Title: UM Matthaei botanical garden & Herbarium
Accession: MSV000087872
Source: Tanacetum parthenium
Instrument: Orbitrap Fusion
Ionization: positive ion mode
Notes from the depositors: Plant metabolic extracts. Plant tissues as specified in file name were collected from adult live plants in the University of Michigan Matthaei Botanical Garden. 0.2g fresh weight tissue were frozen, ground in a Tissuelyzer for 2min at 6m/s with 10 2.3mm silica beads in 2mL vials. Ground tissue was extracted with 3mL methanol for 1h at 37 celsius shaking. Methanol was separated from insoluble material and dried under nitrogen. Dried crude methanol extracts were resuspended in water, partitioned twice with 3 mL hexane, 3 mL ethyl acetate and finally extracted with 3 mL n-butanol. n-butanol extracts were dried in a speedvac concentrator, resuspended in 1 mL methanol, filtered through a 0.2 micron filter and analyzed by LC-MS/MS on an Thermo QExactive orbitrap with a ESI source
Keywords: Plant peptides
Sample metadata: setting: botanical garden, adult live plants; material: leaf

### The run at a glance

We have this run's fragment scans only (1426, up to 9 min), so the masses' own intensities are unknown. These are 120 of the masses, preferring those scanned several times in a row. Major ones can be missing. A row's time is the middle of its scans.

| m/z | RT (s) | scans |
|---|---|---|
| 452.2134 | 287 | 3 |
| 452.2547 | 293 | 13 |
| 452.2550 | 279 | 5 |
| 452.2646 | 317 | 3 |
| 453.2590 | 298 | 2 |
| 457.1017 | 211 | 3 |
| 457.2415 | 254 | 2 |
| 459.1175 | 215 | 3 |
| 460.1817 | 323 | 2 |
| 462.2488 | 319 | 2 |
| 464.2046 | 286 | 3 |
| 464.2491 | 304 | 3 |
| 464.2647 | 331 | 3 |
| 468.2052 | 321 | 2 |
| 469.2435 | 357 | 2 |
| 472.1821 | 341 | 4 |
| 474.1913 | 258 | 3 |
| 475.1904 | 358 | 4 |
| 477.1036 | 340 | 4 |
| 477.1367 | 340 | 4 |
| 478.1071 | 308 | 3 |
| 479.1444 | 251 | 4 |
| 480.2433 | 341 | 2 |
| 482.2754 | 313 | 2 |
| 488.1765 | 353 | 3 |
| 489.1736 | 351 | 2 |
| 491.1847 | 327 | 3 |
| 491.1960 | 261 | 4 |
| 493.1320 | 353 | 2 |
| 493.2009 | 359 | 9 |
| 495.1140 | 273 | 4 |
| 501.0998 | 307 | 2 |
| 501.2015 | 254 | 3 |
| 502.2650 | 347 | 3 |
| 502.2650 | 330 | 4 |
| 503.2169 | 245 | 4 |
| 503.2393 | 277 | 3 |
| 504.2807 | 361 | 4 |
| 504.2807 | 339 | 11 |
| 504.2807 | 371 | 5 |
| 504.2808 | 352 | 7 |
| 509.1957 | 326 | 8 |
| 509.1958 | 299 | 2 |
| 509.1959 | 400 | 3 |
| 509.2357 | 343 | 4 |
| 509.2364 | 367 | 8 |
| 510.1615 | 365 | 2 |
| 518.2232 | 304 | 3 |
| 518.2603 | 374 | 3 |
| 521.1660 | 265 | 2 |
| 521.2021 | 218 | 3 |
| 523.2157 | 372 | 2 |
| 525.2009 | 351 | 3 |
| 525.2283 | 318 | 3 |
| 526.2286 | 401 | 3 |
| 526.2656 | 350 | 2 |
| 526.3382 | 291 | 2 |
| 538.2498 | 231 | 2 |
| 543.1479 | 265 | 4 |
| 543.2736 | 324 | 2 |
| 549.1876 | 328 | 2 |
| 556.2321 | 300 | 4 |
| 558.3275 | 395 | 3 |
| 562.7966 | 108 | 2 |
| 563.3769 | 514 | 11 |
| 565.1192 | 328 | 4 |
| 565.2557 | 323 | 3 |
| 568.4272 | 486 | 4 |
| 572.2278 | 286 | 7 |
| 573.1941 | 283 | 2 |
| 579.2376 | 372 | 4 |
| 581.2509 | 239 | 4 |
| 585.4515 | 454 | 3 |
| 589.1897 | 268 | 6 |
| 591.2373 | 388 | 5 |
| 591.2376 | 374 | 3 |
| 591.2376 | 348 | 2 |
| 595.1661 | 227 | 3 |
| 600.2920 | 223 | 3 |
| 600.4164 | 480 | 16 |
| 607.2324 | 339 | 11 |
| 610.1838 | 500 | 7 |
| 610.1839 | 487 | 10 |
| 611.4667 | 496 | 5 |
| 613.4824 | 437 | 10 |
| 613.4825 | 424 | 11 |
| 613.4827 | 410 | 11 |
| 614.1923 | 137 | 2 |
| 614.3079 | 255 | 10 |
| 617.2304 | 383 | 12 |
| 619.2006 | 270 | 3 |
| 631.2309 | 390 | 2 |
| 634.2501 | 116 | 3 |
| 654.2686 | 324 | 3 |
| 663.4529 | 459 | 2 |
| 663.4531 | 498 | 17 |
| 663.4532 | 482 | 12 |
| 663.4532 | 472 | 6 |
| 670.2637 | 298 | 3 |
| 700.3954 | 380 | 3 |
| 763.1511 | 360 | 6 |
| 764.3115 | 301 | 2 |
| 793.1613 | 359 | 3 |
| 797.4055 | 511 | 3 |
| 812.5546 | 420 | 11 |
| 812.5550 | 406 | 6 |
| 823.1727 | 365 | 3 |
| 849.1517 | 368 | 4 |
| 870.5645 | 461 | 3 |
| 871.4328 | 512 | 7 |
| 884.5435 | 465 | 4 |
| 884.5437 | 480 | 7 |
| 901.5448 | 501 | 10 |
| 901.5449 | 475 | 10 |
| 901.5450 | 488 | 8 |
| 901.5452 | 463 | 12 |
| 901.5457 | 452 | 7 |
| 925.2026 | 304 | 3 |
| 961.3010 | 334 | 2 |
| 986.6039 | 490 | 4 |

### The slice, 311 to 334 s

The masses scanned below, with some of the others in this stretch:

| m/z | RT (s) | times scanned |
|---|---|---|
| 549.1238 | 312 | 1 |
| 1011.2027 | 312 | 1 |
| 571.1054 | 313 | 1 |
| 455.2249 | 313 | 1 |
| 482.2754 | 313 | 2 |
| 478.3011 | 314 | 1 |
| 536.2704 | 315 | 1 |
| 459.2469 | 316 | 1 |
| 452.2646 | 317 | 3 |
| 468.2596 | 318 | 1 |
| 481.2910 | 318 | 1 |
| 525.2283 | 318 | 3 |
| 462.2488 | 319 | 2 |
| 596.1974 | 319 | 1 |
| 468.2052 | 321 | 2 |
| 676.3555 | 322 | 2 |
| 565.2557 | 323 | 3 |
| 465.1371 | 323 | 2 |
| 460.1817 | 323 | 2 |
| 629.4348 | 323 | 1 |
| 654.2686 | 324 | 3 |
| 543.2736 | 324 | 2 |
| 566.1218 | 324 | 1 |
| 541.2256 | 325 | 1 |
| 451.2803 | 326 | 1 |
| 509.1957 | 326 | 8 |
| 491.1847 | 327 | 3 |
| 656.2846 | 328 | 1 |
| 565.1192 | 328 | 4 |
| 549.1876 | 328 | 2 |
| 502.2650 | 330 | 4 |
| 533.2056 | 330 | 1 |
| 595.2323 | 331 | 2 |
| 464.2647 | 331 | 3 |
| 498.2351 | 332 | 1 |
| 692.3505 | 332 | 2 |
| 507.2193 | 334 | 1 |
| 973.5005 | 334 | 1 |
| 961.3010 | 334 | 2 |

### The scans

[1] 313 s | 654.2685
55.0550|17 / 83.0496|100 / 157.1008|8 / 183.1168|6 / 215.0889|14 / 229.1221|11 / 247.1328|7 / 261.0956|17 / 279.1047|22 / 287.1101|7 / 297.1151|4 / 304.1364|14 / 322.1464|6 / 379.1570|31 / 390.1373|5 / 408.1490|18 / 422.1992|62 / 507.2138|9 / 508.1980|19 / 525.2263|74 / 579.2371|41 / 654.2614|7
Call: Tentative composition C30H44N3O11S+. This scan alone may not settle the call. Confidence 0.83.
Peak formulas, by exact mass:
- 55.0550: C4H7+
- 83.0496: C5H7O+
- 157.1008: C12H13+
- 183.1168: C14H15+
- 215.0889: C14H15S+
- 229.1221: C15H17O2+
- 247.1328: C15H19O3+
- 261.0956: C15H17O2S+
- 279.1047: C15H19O3S+
- 297.1151: C15H21O4S+
- 322.1464: C17H24NO3S+
- 379.1570: C20H27O5S+
- 390.1373: C20H24NO5S+
- 422.1992: C22H32NO5S+
- 525.2263: C25H37N2O8S+
- 579.2371: C28H39N2O9S+ loss of C2H5NO2

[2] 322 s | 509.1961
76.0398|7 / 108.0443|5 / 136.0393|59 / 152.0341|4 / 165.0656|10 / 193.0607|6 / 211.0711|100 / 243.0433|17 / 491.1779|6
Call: Tentative composition C24H33N2O8S+. Confidence 0.53.
Peak formulas, by exact mass:
- 76.0398: C2H6NO2+
- 108.0443: C6H6NO+
- 136.0393: C7H6NO2+
- 165.0656: C8H9N2O2+
- 193.0607: C9H9N2O3+
- 211.0711: C9H11N2O4+

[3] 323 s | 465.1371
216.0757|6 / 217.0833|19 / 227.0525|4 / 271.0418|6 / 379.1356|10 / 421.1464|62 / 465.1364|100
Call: C20H26NaO11+; most likely C20H26O11 as [M+Na]+. No structure assigned. Confidence 0.97.
Chance of each structure for C20H26O11 [M+Na]+:
- 18% CC=Cc1cc(OC)c(OC2OC(COC(=O)CC(=O)O)C(O)C(O)C2O)c(OC)c1 (in silico)
- 82% something else
Peak formulas, by exact mass:
- 217.0833: C11H14NaO3+
- 227.0525: C8H12NaO6+
- 271.0418: C9H12NaO8+
- 379.1356: C17H24NaO8+ loss of C3H2O3
- 421.1464: C19H26NaO9+ loss of CO2
- 465.1364: precursor

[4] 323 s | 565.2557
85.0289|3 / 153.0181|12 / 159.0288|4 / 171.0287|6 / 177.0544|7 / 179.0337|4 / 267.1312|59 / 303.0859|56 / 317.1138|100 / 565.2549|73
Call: Tentative formulas, best first: C29H42O9P+ 0.20.

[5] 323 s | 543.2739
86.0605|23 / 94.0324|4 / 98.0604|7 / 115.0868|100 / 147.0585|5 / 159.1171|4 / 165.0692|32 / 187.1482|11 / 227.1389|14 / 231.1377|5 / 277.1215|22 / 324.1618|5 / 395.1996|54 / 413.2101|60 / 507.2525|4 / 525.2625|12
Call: Precursor loses H2O to 525.2625. Small ions: 115.0868 C5H11N2O+, 98.0604 C5H8NO+, 86.0605 C4H8NO+. Tentative formulas, best first: C26H43N2O8S+ 0.50.

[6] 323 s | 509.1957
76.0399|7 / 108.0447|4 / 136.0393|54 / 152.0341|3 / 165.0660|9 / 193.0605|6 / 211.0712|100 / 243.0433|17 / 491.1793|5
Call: Tentative composition C24H33N2O8S+. Confidence 0.53.
Peak formulas, by exact mass:
- 76.0399: C2H6NO2+
- 136.0393: C7H6NO2+
- 165.0660: C8H9N2O2+
- 193.0605: C9H9N2O3+
- 211.0712: C9H11N2O4+

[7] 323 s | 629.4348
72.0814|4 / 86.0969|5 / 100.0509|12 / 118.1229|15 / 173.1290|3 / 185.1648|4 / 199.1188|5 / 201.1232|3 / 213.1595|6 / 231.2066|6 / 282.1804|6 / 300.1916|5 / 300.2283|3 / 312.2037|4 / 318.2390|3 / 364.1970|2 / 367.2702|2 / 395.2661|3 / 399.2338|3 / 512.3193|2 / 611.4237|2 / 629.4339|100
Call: Precursor loses H2O to 611.4237. Small ions: 118.1229 C6H16NO+, 86.0969 C5H12N+, 72.0814 C4H10N+. Often a marker: 86.0969 (leucine or isoleucine immonium); isomers are possible.

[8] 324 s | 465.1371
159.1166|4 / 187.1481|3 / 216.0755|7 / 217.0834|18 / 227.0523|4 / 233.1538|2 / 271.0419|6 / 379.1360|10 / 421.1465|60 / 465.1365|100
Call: C20H26NaO11+; most likely C20H26O11 as [M+Na]+. No structure assigned. Confidence 0.97.
Chance of each structure for C20H26O11 [M+Na]+:
- 18% CC=Cc1cc(OC)c(OC2OC(COC(=O)CC(=O)O)C(O)C(O)C2O)c(OC)c1 (in silico)
- 82% something else
Peak formulas, by exact mass:
- 159.1166: C12H15+
- 187.1481: C14H19+
- 216.0755: C11H13NaO3+•
- 217.0834: C11H14NaO3+
- 227.0523: C8H12NaO6+
- 271.0419: C9H12NaO8+
- 379.1360: C17H24NaO8+ loss of C3H2O3
- 421.1465: C19H26NaO9+ loss of CO2
- 465.1365: precursor

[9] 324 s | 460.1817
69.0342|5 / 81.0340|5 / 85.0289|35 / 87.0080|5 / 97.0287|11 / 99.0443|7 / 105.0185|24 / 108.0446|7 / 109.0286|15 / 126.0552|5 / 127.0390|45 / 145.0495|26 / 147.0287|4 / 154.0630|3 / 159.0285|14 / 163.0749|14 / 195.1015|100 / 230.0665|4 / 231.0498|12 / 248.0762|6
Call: Appears at about the same time as scan 3, and the two masses fit one molecule, C20H26O11, as [M+Na]+ there and [M+NH4]+ here. So this ion is probably C20H30NO11+.
Chance of each structure for C20H26O11 [M+NH4]+:
- 11% C=CCc1cc(OC)c(OC2OC(COC(=O)CC(=O)O)C(O)C(O)C2O)c(OC)c1 (in silico)
- 89% something else
Peak formulas, by exact mass:
- 69.0342: C4H5O+
- 81.0340: C5H5O+
- 85.0289: C4H5O2+
- 87.0080: C3H3O3+
- 97.0287: C5H5O2+
- 99.0443: C5H7O2+
- 105.0185: C3H5O4+
- 109.0286: C6H5O2+
- 127.0390: C6H7O3+
- 145.0495: C6H9O4+
- 159.0285: C6H7O5+
- 163.0749: C10H11O2+
- 195.1015: C11H15O3+
- 231.0498: C9H11O7+
- 248.0762: C9H14NO7+

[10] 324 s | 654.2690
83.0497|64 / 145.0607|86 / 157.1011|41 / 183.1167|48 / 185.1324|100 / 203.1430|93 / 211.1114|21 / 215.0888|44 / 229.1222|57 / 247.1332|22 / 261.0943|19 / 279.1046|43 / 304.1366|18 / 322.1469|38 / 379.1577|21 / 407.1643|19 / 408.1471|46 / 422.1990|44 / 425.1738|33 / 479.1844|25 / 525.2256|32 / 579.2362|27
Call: C30H44N3O11S+; most likely C30H43N3O11S as [M+H]+. No structure assigned. Confidence 0.87. Class: Carboxylic acids and derivatives.
Peak formulas, by exact mass:
- 83.0497: C5H7O+
- 145.0607: C5H9N2O3+
- 157.1011: C12H13+
- 183.1167: C14H15+
- 185.1324: C14H17+
- 203.1430: C14H19O+
- 215.0888: C14H15S+
- 229.1222: C15H17O2+
- 247.1332: C15H19O3+
- 279.1046: C15H19O3S+
- 322.1469: C17H24NO3S+
- 379.1577: C20H27O5S+
- 408.1471: C20H26NO6S+
- 422.1990: C22H32NO5S+
- 479.1844: C23H31N2O7S+
- 525.2256: C25H37N2O8S+
- 579.2362: C28H39N2O9S+ loss of C2H5NO2

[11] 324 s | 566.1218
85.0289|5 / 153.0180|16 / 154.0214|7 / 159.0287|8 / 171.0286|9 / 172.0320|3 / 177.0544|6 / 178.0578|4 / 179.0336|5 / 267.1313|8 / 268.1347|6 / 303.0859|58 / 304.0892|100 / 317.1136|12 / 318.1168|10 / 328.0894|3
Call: Unknown.

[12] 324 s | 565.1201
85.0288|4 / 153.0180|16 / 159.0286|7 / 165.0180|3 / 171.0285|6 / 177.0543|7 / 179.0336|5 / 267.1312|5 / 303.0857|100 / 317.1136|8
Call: C25H25O15+; most likely C25H24O15 as [M+H]+. No structure assigned. Confidence 0.95. Class: Flavonoids.
Peak formulas, by exact mass:
- 153.0180: C7H5O4+
- 159.0286: C6H7O5+
- 171.0285: C7H7O5+
- 177.0543: C10H9O3+
- 179.0336: C9H7O4+
- 303.0857: C16H15O6+

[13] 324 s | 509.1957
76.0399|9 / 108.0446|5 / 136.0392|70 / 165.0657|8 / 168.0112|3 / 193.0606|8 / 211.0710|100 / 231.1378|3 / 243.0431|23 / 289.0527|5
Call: Tentative composition C24H33N2O8S+. Confidence 0.53.
Peak formulas, by exact mass:
- 76.0399: C2H6NO2+
- 108.0446: C6H6NO+
- 136.0392: C7H6NO2+
- 165.0657: C8H9N2O2+
- 193.0606: C9H9N2O3+
- 211.0710: C9H11N2O4+
- 289.0527: C15H13O4S+

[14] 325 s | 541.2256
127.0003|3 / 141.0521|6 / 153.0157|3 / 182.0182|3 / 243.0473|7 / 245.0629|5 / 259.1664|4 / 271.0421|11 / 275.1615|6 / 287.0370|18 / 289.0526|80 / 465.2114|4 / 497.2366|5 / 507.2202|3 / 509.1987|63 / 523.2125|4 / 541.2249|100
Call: Tentative composition C24H38NaO12+. Confidence 0.51.
Peak formulas, by exact mass:
- 141.0521: C5H10NaO3+
- 243.0473: C8H12NaO7+
- 245.0629: C8H14NaO7+
- 259.1664: C15H24NaO2+
- 271.0421: C9H12NaO8+
- 275.1615: C15H24NaO3+
- 287.0370: C9H12NaO9+
- 289.0526: C9H14NaO9+
- 497.2366: C23H38NaO10+ loss of CO2
- 509.1987: C23H34NaO11+ loss of CH4O
- 541.2249: precursor

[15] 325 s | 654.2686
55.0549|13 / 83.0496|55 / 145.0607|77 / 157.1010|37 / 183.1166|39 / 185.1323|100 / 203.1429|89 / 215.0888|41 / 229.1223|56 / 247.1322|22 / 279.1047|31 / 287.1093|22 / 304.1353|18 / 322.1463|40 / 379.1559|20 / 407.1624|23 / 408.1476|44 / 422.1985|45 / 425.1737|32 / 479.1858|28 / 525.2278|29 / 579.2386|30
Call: C30H44N3O11S+; most likely C30H43N3O11S as [M+H]+. No structure assigned. Confidence 0.87. Class: Carboxylic acids and derivatives.
Peak formulas, by exact mass:
- 55.0549: C4H7+
- 83.0496: C5H7O+
- 145.0607: C5H9N2O3+
- 157.1010: C12H13+
- 183.1166: C14H15+
- 185.1323: C14H17+
- 203.1429: C14H19O+
- 215.0888: C14H15S+
- 229.1223: C15H17O2+
- 247.1322: C15H19O3+
- 279.1047: C15H19O3S+
- 304.1353: C8H22N3O9+
- 322.1463: C17H24NO3S+
- 407.1624: C20H27N2O5S+
- 408.1476: C20H26NO6S+
- 479.1858: C23H31N2O7S+
- 525.2278: C25H37N2O8S+
- 579.2386: C28H39N2O9S+ loss of C2H5NO2

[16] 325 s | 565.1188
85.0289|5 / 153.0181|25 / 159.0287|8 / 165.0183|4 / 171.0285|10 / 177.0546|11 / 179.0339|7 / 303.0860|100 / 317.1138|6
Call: C25H25O15+; most likely C25H24O15 as [M+H]+. No structure assigned. Confidence 0.95. Class: Flavonoids.
Peak formulas, by exact mass:
- 85.0289: C4H5O2+
- 153.0181: C7H5O4+
- 159.0287: C6H7O5+
- 171.0285: C7H7O5+
- 177.0546: C10H9O3+
- 179.0339: C9H7O4+
- 303.0860: C16H15O6+

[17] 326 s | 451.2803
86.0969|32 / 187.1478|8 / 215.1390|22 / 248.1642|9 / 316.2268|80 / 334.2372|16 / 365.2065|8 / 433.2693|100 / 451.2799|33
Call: Tentative composition C24H39N2O6+. Confidence 0.70.
Peak formulas, by exact mass:
- 86.0969: C5H12N+
- 187.1478: C14H19+
- 215.1390: C10H19N2O3+
- 248.1642: C15H22NO2+
- 316.2268: C20H30NO2+
- 334.2372: C20H32NO3+
- 365.2065: C19H29N2O5+ loss of C5H10O
- 433.2693: C24H37N2O5+ loss of H2O
- 451.2799: precursor

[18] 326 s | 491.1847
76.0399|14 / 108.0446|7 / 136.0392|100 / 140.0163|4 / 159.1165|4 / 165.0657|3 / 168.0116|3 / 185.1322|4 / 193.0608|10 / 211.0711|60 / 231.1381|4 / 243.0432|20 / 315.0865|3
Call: Small ions: 108.0446 C6H6NO+, 76.0399 C2H6NO2+. Tentative formulas, best first: C24H31N2O7S+ 0.20.

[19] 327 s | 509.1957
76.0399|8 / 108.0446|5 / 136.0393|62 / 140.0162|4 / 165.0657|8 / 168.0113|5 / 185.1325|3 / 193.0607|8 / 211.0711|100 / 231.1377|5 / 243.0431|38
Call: Tentative composition C24H33N2O8S+. Confidence 0.53.
Peak formulas, by exact mass:
- 76.0399: C2H6NO2+
- 108.0446: C6H6NO+
- 136.0393: C7H6NO2+
- 165.0657: C8H9N2O2+
- 168.0113: C7H6NO2S+
- 193.0607: C9H9N2O3+
- 211.0711: C9H11N2O4+
- 231.1377: C15H19O2+

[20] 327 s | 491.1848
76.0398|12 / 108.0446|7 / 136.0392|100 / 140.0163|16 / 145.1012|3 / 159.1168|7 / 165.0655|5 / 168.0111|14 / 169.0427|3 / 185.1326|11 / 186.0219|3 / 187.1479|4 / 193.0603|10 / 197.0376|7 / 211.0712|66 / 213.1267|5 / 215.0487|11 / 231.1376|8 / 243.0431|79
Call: Small ions: 159.1168 C12H15+, 108.0446 C6H6NO+, 76.0398 C2H6NO2+. Tentative formulas, best first: C24H31N2O7S+ 0.20.

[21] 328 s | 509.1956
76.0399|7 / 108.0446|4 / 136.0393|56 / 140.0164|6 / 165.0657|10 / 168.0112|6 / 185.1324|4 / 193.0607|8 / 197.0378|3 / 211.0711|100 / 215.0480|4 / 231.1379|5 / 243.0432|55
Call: Tentative composition C24H33N2O8S+. Confidence 0.53.
Peak formulas, by exact mass:
- 76.0399: C2H6NO2+
- 108.0446: C6H6NO+
- 136.0393: C7H6NO2+
- 140.0164: C6H6NOS+
- 165.0657: C8H9N2O2+
- 168.0112: C7H6NO2S+
- 185.1324: C14H17+
- 193.0607: C9H9N2O3+
- 211.0711: C9H11N2O4+
- 215.0480: C8H11N2O3S+
- 231.1379: C15H19O2+

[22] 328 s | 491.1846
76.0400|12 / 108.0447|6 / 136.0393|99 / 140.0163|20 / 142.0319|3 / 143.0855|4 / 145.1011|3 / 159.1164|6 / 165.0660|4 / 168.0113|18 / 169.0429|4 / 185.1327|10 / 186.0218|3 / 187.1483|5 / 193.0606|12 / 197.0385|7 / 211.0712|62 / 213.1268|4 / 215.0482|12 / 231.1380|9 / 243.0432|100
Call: Small ions: 159.1164 C12H15+, 108.0447 C6H6NO+, 76.0400 C2H6NO2+. Tentative formulas, best first: C24H31N2O7S+ 0.21.

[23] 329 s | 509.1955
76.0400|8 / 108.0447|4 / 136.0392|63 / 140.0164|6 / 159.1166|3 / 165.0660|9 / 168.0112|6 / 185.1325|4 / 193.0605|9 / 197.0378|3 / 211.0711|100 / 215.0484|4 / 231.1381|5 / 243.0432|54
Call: Tentative composition C24H33N2O8S+. Confidence 0.53.
Peak formulas, by exact mass:
- 76.0400: C2H6NO2+
- 136.0392: C7H6NO2+
- 140.0164: C6H6NOS+
- 165.0660: C8H9N2O2+
- 168.0112: C7H6NO2S+
- 185.1325: C14H17+
- 193.0605: C9H9N2O3+
- 211.0711: C9H11N2O4+
- 231.1381: C15H19O2+

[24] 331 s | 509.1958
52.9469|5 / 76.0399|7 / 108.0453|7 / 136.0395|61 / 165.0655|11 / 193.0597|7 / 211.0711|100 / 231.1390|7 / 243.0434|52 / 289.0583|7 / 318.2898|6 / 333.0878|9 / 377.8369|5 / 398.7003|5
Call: Tentative composition C24H33N2O8S+. Confidence 0.53.
Peak formulas, by exact mass:
- 76.0399: C2H6NO2+
- 108.0453: C6H6NO+
- 136.0395: C7H6NO2+
- 165.0655: C8H9N2O2+
- 211.0711: C9H11N2O4+
- 231.1390: C15H19O2+

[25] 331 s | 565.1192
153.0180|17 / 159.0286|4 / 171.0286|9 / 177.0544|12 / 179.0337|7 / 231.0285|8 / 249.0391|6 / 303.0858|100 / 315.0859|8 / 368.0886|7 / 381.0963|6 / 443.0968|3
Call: C25H25O15+; most likely C25H24O15 as [M+H]+. No structure assigned. Confidence 0.95. Class: Flavonoids.
Peak formulas, by exact mass:
- 153.0180: C7H5O4+
- 171.0286: C7H7O5+
- 177.0544: C10H9O3+
- 179.0337: C9H7O4+
- 231.0285: C12H7O5+
- 249.0391: C12H9O6+
- 303.0858: C16H15O6+
- 315.0859: C17H15O6+
- 381.0963: C21H17O7+

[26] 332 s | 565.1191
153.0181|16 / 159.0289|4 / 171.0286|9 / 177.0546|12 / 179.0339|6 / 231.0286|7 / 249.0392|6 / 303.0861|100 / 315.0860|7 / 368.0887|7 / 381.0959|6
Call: C25H25O15+; most likely C25H24O15 as [M+H]+. No structure assigned. Confidence 0.95. Class: Flavonoids.
Peak formulas, by exact mass:
- 153.0181: C7H5O4+
- 171.0286: C7H7O5+
- 177.0546: C10H9O3+
- 179.0339: C9H7O4+
- 231.0286: C12H7O5+
- 249.0392: C12H9O6+
- 303.0861: C16H15O6+
- 315.0860: C17H15O6+
- 381.0959: C21H17O7+

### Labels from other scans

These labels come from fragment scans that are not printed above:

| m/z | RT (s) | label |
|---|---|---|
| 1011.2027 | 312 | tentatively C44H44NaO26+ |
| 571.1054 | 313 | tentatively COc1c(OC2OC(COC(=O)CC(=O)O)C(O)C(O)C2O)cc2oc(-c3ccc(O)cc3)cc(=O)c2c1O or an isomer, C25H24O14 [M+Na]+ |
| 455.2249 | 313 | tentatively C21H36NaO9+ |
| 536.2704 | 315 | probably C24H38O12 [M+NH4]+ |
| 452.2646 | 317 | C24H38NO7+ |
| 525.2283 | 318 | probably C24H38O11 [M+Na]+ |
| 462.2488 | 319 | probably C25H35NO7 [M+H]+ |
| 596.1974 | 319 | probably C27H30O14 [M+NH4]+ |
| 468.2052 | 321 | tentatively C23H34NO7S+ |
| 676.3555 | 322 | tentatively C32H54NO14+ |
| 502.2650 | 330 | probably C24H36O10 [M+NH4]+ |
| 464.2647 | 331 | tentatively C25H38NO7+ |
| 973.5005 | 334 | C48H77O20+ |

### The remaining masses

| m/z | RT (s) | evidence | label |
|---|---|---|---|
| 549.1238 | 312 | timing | probably [M+H]+ of the molecule that gives 571.1054 (C25H24O14) |
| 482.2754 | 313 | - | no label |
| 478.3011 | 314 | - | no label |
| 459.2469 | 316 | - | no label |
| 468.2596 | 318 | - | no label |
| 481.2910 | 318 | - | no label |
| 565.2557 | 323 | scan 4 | no label |
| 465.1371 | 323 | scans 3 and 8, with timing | probably [M+Na]+ of the molecule that gives 460.1817 (C20H26O11) |
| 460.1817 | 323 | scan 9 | probably C20H26O11 [M+NH4]+ |
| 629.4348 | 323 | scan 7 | no label |
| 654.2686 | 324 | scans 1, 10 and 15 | probably C30H43N3O11S [M+H]+ |
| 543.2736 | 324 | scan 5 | no label |
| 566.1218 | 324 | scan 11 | no label |
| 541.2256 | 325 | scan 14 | tentatively C24H38NaO12+ |
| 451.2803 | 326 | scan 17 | tentatively C24H39N2O6+ |
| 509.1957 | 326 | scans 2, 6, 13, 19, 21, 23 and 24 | tentatively C24H33N2O8S+ |
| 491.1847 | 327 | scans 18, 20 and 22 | no label |
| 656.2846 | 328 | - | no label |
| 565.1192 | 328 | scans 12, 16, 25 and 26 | probably C25H24O15 [M+H]+ |
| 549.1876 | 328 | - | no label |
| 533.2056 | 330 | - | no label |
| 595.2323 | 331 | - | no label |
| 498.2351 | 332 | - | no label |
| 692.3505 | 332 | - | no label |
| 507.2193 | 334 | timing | probably [M+Na]+ of the molecule that gives 502.2650 (C24H36O10) |
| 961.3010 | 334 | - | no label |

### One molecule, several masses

- At 313 s, 2 masses probably come from one molecule, tentatively COc1c(OC2OC(COC(=O)CC(=O)O)C(O)C(O)C2O)cc2oc(-c3ccc(O)cc3)cc(=O)c2c1O or an isomer (C25H24O14): 571.1054 [M+Na]+ and 549.1238 [M+H]+.
- At 323 s, 2 masses probably come from one molecule, C20H26O11: 460.1817 [M+NH4]+ and 465.1371 [M+Na]+.
- At 330 s, 2 masses probably come from one molecule, C24H36O10: 502.2650 [M+NH4]+ and 507.2193 [M+Na]+.